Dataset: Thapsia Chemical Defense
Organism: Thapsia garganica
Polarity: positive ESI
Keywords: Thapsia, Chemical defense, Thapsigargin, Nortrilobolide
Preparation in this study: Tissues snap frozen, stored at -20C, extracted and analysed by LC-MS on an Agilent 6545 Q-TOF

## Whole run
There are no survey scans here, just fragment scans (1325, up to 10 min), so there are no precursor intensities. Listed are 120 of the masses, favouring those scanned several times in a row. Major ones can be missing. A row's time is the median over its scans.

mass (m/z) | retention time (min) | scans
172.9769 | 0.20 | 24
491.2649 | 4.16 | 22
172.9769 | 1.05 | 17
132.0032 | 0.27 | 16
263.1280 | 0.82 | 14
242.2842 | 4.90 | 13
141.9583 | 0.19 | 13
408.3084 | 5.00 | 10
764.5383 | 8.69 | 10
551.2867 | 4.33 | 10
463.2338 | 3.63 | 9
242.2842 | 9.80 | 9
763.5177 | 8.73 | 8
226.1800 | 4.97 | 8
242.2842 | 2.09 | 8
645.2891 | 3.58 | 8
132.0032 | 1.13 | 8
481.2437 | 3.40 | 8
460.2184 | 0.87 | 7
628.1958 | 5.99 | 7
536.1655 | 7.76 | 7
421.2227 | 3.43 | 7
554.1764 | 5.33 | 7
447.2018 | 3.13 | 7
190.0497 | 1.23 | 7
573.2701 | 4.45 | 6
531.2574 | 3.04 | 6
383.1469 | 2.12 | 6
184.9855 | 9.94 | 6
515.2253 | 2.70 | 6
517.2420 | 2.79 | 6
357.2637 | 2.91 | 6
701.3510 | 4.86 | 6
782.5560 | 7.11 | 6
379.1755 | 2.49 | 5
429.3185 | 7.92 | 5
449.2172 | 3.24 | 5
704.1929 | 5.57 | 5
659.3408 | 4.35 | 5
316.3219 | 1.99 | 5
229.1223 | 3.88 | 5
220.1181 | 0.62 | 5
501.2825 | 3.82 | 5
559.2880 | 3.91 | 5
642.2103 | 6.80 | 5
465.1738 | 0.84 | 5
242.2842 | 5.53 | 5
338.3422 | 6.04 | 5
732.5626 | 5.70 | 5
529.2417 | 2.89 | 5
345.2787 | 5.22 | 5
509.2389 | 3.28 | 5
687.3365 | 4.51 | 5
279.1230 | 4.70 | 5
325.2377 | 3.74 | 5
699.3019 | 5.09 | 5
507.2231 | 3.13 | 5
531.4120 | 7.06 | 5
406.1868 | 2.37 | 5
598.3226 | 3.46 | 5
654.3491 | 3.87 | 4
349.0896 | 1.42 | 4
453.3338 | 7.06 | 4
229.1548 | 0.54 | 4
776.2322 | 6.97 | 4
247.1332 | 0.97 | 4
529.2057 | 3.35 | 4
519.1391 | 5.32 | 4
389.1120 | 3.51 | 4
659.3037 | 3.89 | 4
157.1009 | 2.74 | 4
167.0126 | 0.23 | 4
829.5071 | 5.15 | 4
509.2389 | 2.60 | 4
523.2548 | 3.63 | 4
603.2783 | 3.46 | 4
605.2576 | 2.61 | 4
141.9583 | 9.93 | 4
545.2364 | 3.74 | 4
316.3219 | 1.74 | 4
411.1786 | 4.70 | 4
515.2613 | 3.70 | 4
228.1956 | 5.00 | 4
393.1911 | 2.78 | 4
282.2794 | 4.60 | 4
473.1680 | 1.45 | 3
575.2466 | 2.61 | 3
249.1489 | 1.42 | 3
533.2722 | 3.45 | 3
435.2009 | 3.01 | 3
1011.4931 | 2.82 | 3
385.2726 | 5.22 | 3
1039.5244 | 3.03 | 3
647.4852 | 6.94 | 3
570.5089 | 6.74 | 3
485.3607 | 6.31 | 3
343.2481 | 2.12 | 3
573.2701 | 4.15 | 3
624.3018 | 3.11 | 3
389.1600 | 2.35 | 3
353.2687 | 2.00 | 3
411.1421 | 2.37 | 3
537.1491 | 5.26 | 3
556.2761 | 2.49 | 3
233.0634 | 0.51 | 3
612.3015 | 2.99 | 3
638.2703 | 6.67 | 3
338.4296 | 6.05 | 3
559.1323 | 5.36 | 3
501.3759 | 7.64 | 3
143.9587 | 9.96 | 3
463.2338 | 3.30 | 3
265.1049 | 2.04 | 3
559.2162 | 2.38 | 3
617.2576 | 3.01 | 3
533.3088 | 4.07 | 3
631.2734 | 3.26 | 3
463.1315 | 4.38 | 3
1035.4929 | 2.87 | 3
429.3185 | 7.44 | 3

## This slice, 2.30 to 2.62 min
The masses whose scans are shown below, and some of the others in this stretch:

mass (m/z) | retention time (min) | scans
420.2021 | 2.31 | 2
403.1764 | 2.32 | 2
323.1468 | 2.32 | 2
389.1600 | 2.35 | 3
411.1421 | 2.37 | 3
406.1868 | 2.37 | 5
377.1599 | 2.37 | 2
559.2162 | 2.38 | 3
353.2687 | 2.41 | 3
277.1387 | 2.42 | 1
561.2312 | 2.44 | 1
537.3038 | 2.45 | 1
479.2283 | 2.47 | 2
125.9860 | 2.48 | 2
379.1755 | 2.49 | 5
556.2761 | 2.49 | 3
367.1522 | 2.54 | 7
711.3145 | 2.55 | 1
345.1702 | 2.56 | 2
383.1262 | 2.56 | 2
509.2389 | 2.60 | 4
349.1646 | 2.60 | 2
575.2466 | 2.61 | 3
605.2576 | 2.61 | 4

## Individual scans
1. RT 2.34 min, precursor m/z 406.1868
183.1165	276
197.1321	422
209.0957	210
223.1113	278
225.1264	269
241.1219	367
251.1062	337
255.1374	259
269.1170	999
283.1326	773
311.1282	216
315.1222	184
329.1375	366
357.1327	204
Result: Reads as calcium adduct ion (CaC17H34O8+).

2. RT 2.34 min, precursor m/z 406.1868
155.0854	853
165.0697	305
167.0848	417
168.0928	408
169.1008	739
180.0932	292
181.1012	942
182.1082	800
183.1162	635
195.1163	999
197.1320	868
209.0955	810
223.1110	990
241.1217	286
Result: Reads as calcium adduct ion (CaC17H34O8+).

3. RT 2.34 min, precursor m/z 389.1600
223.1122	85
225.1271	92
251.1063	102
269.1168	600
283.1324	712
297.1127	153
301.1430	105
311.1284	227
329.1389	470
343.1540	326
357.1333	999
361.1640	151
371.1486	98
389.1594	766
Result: Tentative composition C21H25O7+. This scan alone may not settle the call.
Annotated peaks:
223.1122 = C16H15O+ (C5H10O6 lost)
225.1271 = C16H17O+ (C5H8O6 lost)
251.1063 = C17H15O2+ (C4H10O5 lost)
269.1168 = C17H17O3+ (C4H8O4 lost)
283.1324 = C18H19O3+ (C3H6O4 lost)
297.1127 = C18H17O4+ (C3H8O3 lost)
301.1430 = C18H21O4+ (C3H4O3 lost)
311.1284 = C19H19O4+ (C2H6O3 lost)
329.1389 = C19H21O5+ (C2H4O2 lost)
343.1540 = C20H23O5+ (CH2O2 lost)
357.1333 = C20H21O6+ (CH4O lost)
361.1640 = C20H25O6+ (CO lost)
371.1486 = C21H23O6+ (H2O lost)
389.1594 = C21H25O7+ (precursor)

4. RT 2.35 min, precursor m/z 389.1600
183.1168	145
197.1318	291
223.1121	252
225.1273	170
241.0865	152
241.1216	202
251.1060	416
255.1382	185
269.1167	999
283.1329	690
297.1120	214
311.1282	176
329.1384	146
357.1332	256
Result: Reads as calcium adduct ion (CaC18H27N3O4+).

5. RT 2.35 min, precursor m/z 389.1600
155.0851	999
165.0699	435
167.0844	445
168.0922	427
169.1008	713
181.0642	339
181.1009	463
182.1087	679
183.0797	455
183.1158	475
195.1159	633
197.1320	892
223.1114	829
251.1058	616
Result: Reads as calcium adduct ion (CaC18H27N3O4+).

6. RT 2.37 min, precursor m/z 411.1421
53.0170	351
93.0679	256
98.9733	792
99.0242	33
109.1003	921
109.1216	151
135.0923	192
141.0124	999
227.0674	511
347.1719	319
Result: Tentative composition C21H24NaO7+. This ion alone may not settle the call. Much of the strong signal is not assigned to this ion.

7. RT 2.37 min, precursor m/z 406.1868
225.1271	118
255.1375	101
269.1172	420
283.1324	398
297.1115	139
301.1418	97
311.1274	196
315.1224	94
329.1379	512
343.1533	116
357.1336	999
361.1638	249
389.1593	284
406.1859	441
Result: Tentative composition C21H28NO7+.
Ranked candidates for C21H24O7 [M+NH4]+:
Basiliolide B, C=CC1(C)CCC2C(C)(C(=O)OC)C3C=C4C=C(OC)OC(=O)C1C42OC3=O 0.29
COC(=O)C1C2C3(CCC(OC(C)=O)C2(C)C(=O)O3)C2=CCC3CC21CC3=O 0.13
something else 0.58
Annotated peaks:
225.1271 = C16H17O+ (C5H11NO6 lost)
255.1375 = C17H19O2+ (C4H9NO5 lost)
269.1172 = C17H17O3+ (C4H11NO4 lost)
283.1324 = C18H19O3+ (C3H9NO4 lost)
297.1115 = C18H17O4+
301.1418 = C18H21O4+ (C3H7NO3 lost)
311.1274 = C19H19O4+
315.1224 = C18H19O5+ (C3H9NO2 lost)
329.1379 = C19H21O5+ (C2H7NO2 lost)
343.1533 = C20H23O5+ (CH5NO2 lost)
357.1336 = C20H21O6+
361.1638 = C20H25O6+ (CH3NO lost)
389.1593 = C21H25O7+ (NH3 lost)
406.1859 = C21H28NO7+ (precursor)

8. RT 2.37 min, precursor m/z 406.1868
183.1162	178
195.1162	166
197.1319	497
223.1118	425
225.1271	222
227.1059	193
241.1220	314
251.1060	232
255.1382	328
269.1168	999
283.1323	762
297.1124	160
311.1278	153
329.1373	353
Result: Reads as calcium adduct ion (CaC17H34O8+).

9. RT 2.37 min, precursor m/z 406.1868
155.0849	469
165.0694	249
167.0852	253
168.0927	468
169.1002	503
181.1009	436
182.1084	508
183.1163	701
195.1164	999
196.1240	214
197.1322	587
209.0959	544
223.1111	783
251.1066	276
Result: Reads as calcium adduct ion (CaC17H34O8+).

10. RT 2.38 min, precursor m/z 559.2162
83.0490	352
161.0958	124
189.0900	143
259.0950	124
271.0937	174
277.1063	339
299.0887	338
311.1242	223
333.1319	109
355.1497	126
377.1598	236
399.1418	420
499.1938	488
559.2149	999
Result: Ion C27H36NaO11+, likely [M+Na]+ of C27H36O11; structure open. Class: Carboxylic acids and derivatives.
Annotated peaks:
83.0490 = C5H7O+
161.0958 = C11H13O+
189.0900 = C12H13O2+
277.1063 = C15H17O5+
311.1242 = C17H20NaO4+
355.1497 = C19H24NaO5+
377.1598 = C20H25O7+ (C7H11NaO4 lost)
559.2149 = C27H36NaO11+ (precursor)

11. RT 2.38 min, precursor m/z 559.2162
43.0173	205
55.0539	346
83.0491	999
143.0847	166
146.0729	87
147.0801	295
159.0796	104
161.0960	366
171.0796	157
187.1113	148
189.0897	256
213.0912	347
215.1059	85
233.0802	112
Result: Ion C27H36NaO11+, likely [M+Na]+ of C27H36O11; structure open.
Annotated peaks:
43.0173 = C2H3O+
55.0539 = C4H7+
83.0491 = C5H7O+
143.0847 = C11H11+
147.0801 = C10H11O+
159.0796 = C11H11O+
161.0960 = C11H13O+
171.0796 = C12H11O+
187.1113 = C13H15O+
189.0897 = C12H13O2+
213.0912 = C14H13O2+
215.1059 = C14H15O2+
233.0802 = C13H13O4+

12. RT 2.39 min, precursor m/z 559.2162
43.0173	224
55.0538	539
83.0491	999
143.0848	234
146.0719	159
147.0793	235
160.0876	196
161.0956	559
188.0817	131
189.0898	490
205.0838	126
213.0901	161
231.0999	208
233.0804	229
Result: Ion C27H36NaO11+, likely [M+Na]+ of C27H36O11; structure open.
Annotated peaks:
43.0173 = C2H3O+
55.0538 = C4H7+
83.0491 = C5H7O+
143.0848 = C11H11+
146.0719 = C10H10O+•
147.0793 = C10H11O+
160.0876 = C11H12O+•
161.0956 = C11H13O+
188.0817 = C12H12O2+•
189.0898 = C12H13O2+
213.0901 = C14H13O2+
233.0804 = C13H13O4+

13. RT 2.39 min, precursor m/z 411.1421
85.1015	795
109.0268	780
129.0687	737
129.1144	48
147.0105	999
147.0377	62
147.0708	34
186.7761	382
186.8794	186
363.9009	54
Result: Tentative composition C21H24NaO7+. This scan alone may not settle the call.
Annotated peaks:
85.1015 = C6H13+
109.0268 = C4H6NaO2+
129.0687 = C10H9+

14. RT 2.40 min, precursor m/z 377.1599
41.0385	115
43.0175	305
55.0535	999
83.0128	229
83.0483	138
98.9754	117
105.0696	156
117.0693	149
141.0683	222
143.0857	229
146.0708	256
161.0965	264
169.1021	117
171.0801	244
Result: Ion C20H25O7+, likely [M+H]+ of C20H24O7; structure open.
Ranked candidates for C20H24O7 [M+H]+:
Eupatundin, C=C1C(=O)OC2C1C(OC(=O)C(C)=CC)CC(=C)C1C(O)C3OC3(C)C21O 0.18
C=C1C(=O)OC2C1C(O)C(OC(=O)C=C(C)C)C(C)=C1CC3OC3(C)C12O 0.07
something else 0.75
Annotated peaks:
41.0385 = C3H5+
43.0175 = C2H3O+
55.0535 = C4H7+
83.0128 = C4H3O2+
83.0483 = C5H7O+
105.0696 = C8H9+
117.0693 = C9H9+
141.0683 = C11H9+
143.0857 = C11H11+
161.0965 = C11H13O+
171.0801 = C12H11O+

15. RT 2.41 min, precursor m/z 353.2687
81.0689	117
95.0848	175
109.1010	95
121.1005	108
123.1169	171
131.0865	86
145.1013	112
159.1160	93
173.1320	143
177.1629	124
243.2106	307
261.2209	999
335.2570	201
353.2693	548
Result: A weak lead: MG 18:3, C21H36O4, [M+H]+.
Annotated peaks:
81.0689 = C6H9+
95.0848 = C7H11+
109.1010 = C8H13+
121.1005 = C9H13+
123.1169 = C9H15+
145.1013 = C11H13+
159.1160 = C12H15+
173.1320 = C13H17+
177.1629 = C13H21+ (C8H16O4 lost)
243.2106 = C18H27+
261.2209 = C18H29O+ (C3H8O3 lost)
335.2570 = C21H35O3+ (H2O lost)
353.2693 = C21H37O4+ (precursor)

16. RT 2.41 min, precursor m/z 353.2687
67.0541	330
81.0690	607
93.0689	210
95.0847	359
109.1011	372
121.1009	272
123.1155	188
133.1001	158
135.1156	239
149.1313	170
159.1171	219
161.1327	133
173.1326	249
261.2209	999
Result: A weak lead: MG 18:3, C21H36O4, [M+H]+.
Annotated peaks:
67.0541 = C5H7+
81.0690 = C6H9+
93.0689 = C7H9+
95.0847 = C7H11+
109.1011 = C8H13+
121.1009 = C9H13+
123.1155 = C9H15+
133.1001 = C10H13+
135.1156 = C10H15+
149.1313 = C11H17+
159.1171 = C12H15+
161.1327 = C12H17+ (C9H20O4 lost)
173.1326 = C13H17+
261.2209 = C18H29O+ (C3H8O3 lost)

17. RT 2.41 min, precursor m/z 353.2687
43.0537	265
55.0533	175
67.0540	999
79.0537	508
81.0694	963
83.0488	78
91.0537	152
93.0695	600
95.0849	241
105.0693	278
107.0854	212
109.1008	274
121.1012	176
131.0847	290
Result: Probably MG 18:3, C21H36O4, as [M+H]+.
Annotated peaks:
43.0537 = C3H7+
55.0533 = C4H7+
67.0540 = C5H7+
79.0537 = C6H7+
81.0694 = C6H9+
83.0488 = C5H7O+
91.0537 = C7H7+
93.0695 = C7H9+
95.0849 = C7H11+
105.0693 = C8H9+
107.0854 = C8H11+
109.1008 = C8H13+
121.1012 = C9H13+
131.0847 = C10H11+

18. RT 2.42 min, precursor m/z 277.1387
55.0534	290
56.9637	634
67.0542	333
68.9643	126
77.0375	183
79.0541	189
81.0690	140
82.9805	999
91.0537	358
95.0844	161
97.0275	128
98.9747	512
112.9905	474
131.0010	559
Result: Fragments with one fitting formula: 91.0537 C7H7+, 79.0541 C6H7+, 67.0542 C5H7+, 55.0534 C4H7+.

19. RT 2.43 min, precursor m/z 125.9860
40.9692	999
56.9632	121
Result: Reads as inorganic or metal-containing ion. This scan alone may not settle the call.

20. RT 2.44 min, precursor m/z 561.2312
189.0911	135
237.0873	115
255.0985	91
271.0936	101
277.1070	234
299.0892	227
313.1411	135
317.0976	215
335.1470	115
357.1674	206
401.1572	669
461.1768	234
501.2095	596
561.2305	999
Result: Tentatively CC=C(C)C(=O)OC1C(C)=C2C(C1OC(=O)CC(C)C)C(C)(OC(C)=O)CC(O)C1(O)C2OC(=O)C1(C)O or a related isomer (C27H38O11, [M+Na]+).
Ranked candidates for C27H38O11 [M+Na]+:
CC=C(C)C(=O)OC1C(C)=C2C(C1OC(=O)CC(C)C)C(C)(OC(C)=O)CC(O)C1(O)C2OC(=O)C1(C)O 0.18
something else 0.82
Annotated peaks:
189.0911 = C12H13O2+
237.0873 = C14H14NaO2+
255.0985 = C14H16NaO3+
271.0936 = C14H16NaO4+
277.1070 = C15H17O5+
317.0976 = C15H18NaO6+
561.2305 = C27H38NaO11+ (precursor)

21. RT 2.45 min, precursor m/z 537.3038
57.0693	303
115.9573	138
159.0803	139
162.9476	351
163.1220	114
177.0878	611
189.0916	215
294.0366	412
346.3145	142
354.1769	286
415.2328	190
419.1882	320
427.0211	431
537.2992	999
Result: Tentative composition C27H46NaO9+. This scan alone may not settle the call.

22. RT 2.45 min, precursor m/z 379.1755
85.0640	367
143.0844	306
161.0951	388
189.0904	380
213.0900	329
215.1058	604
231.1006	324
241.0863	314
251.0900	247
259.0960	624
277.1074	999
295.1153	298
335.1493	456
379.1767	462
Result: Ion C20H27O7+, likely [M+H]+ of C20H26O7; structure open.
Annotated peaks:
85.0640 = C5H9O+
143.0844 = C11H11+
161.0951 = C11H13O+
189.0904 = C12H13O2+ (C8H14O5 lost)
213.0900 = C14H13O2+ (C6H14O5 lost)
215.1058 = C14H15O2+ (C6H12O5 lost)
231.1006 = C14H15O3+ (C6H12O4 lost)
251.0900 = C13H15O5+ (C7H12O2 lost)
259.0960 = C15H15O4+ (C5H12O3 lost)
277.1074 = C15H17O5+ (C5H10O2 lost)
295.1153 = C15H19O6+ (C5H8O lost)
335.1493 = C18H23O6+ (C2H4O lost)
379.1767 = C20H27O7+ (precursor)

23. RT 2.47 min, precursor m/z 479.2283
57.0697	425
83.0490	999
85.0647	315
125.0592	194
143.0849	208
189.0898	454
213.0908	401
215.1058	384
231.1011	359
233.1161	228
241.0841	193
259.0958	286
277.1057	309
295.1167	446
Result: Ion C25H35O9+, likely [M+H]+ of C25H34O9; structure open.
Annotated peaks:
57.0697 = C4H9+
83.0490 = C5H7O+
85.0647 = C5H9O+
125.0592 = C7H9O2+
143.0849 = C11H11+
189.0898 = C12H13O2+
213.0908 = C14H13O2+
215.1058 = C14H15O2+
231.1011 = C14H15O3+
233.1161 = C14H17O3+
241.0841 = C15H13O3+
259.0958 = C15H15O4+
277.1057 = C15H17O5+
295.1167 = C15H19O6+ (C10H16O3 lost)

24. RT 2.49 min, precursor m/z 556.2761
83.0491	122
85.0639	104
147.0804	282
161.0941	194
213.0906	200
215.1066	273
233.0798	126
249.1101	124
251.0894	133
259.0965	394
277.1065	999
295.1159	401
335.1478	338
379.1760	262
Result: Appears at about the same time as scan 20, and together they fit one molecule, C27H38O11, as [M+Na]+ there and [M+NH4]+ here. The ion is then C27H42NO11+.
Annotated peaks:
83.0491 = C5H7O+
85.0639 = C5H9O+
147.0804 = C10H11O+
213.0906 = C14H13O2+
215.1066 = C14H15O2+
233.0798 = C13H13O4+
249.1101 = C14H17O4+
251.0894 = C13H15O5+
259.0965 = C15H15O4+
277.1065 = C15H17O5+
295.1159 = C15H19O6+
335.1478 = C18H23O6+
379.1760 = C20H27O7+ (C7H15NO4 lost)

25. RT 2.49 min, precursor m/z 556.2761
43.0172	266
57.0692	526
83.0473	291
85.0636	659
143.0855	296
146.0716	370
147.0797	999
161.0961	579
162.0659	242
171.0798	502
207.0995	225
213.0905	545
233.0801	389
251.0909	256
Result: Comes out with scan 20, and the two masses fit one molecule, C27H38O11, as [M+Na]+ there and [M+NH4]+ here. So this ion is probably C27H42NO11+.
Annotated peaks:
43.0172 = C2H3O+
57.0692 = C4H9+
85.0636 = C5H9O+
143.0855 = C11H11+
146.0716 = C10H10O+•
147.0797 = C10H11O+
161.0961 = C11H13O+
162.0659 = C10H10O2+•
171.0798 = C12H11O+
207.0995 = C12H15O3+
213.0905 = C14H13O2+
233.0801 = C13H13O4+
251.0909 = C13H15O5+

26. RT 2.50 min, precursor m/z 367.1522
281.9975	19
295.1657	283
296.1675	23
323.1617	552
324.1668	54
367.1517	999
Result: Tentative composition C20H24NaO5+.
Annotated peaks:
295.1657 = C18H24NaO2+ (C2O3 lost)
323.1617 = C19H24NaO3+ (CO2 lost)
367.1517 = C20H24NaO5+ (precursor)

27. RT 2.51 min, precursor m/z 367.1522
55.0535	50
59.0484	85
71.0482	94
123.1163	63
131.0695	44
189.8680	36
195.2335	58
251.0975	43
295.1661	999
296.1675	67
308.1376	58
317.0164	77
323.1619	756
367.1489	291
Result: Tentative composition C20H24NaO5+.
Annotated peaks:
55.0535 = C4H7+
59.0484 = C3H7O+
71.0482 = C4H7O+
123.1163 = C9H15+
131.0695 = C6H11O3+
295.1661 = C18H24NaO2+ (C2O3 lost)
323.1619 = C19H24NaO3+ (CO2 lost)
367.1489 = C20H24NaO5+ (precursor)

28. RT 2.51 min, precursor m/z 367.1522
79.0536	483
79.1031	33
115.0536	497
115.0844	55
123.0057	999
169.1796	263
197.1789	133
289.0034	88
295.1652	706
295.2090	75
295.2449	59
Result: Tentative composition C20H24NaO5+. This scan alone may not settle the call.
Annotated peaks:
79.0536 = C6H7+
115.0536 = C9H7+
123.0057 = C4H4NaO3+
295.1652 = C18H24NaO2+ (C2O3 lost)

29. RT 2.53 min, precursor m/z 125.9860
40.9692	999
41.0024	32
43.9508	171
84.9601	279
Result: Reads as inorganic or metal-containing ion. This scan alone may not settle the call.

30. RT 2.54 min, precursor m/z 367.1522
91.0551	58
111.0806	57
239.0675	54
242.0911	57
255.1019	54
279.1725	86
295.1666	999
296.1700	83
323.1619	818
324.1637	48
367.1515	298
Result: Tentative composition C20H24NaO5+.
Annotated peaks:
91.0551 = C7H7+
111.0806 = C7H11O+
239.0675 = C13H12NaO3+ (C7H12O2 lost)
255.1019 = C16H15O3+ (C4H9NaO2 lost)
323.1619 = C19H24NaO3+ (CO2 lost)
367.1515 = C20H24NaO5+ (precursor)

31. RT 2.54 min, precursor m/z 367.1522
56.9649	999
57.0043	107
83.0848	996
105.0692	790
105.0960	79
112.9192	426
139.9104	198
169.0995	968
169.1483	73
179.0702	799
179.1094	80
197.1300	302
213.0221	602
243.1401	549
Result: Tentative composition C20H24NaO5+. This scan alone may not settle the call.
Annotated peaks:
83.0848 = C6H11+
105.0692 = C8H9+
179.0702 = C10H11O3+ (C10H13NaO2 lost)

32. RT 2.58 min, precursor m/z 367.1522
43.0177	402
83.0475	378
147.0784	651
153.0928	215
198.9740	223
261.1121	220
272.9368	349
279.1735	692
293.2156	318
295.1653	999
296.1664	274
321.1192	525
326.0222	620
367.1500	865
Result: Tentative composition C20H24NaO5+. This scan alone may not settle the call.
Annotated peaks:
43.0177 = C2H3O+
83.0475 = C3H8NaO+
147.0784 = C8H12NaO+
261.1121 = C15H17O4+ (C5H7NaO lost)
295.1653 = C18H24NaO2+ (C2O3 lost)
367.1500 = C20H24NaO5+ (precursor)

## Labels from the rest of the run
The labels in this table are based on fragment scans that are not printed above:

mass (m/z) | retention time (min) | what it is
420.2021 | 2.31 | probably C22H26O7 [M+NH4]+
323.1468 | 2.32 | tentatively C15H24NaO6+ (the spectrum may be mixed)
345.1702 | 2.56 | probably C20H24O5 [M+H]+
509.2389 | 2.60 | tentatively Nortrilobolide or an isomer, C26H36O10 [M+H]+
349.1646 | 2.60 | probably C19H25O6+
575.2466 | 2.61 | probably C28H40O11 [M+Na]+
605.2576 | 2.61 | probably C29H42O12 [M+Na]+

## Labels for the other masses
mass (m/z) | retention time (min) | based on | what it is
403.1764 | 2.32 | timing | probably [M+H]+ of the molecule that gives 420.2021 (C22H26O7)
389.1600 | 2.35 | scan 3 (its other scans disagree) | tentatively C21H25O7+
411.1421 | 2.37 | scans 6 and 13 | tentatively C21H24NaO7+ (the spectrum may be mixed)
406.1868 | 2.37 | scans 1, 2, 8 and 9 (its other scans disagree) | probably a calcium adduct ion
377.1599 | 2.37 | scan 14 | probably C20H24O7 [M+H]+
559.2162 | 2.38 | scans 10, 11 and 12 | probably C27H36O11 [M+Na]+
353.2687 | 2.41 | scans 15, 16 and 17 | likely MG 18:3, C21H36O4 [M+H]+
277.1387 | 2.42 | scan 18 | unassigned
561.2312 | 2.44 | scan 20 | tentatively CC=C(C)C(=O)OC1C(C)=C2C(C1OC(=O)CC(C)C)C(C)(OC(C)=O)CC(O)C1(O)C2OC(=O)C1(C)O or an isomer, C27H38O11 [M+Na]+
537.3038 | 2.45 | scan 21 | tentatively C27H46NaO9+
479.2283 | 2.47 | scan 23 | probably C25H34O9 [M+H]+
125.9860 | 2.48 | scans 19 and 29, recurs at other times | probably an inorganic or metal-containing ion (perhaps background, or a peak's tail)
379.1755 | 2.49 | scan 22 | probably C20H26O7 [M+H]+
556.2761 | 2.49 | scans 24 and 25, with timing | probably [M+NH4]+ of the molecule that gives 561.2312 (C27H38O11)
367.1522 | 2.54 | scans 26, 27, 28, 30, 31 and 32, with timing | probably [M+Na]+ of the molecule that gives 345.1702 (C20H24O5)
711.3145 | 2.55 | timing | probably [2M+Na]+ of the molecule that gives 345.1702 (C20H24O5)
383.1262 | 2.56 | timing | probably [M+K]+ of the molecule that gives 345.1702 (C20H24O5)

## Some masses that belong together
- At 2.31 min, 2 masses probably come from one molecule, C22H26O7: 420.2021 [M+NH4]+ and 403.1764 [M+H]+.
- At 2.44 min, 2 masses probably come from one molecule, tentatively CC=C(C)C(=O)OC1C(C)=C2C(C1OC(=O)CC(C)C)C(C)(OC(C)=O)CC(O)C1(O)C2OC(=O)C1(C)O or an isomer (C27H38O11): 561.2312 [M+Na]+ and 556.2761 [M+NH4]+.
- At 2.56 min, 4 masses probably come from one molecule, C20H24O5: 345.1702 [M+H]+, 367.1522 [M+Na]+, 383.1262 [M+K]+ and 711.3145 [2M+Na]+.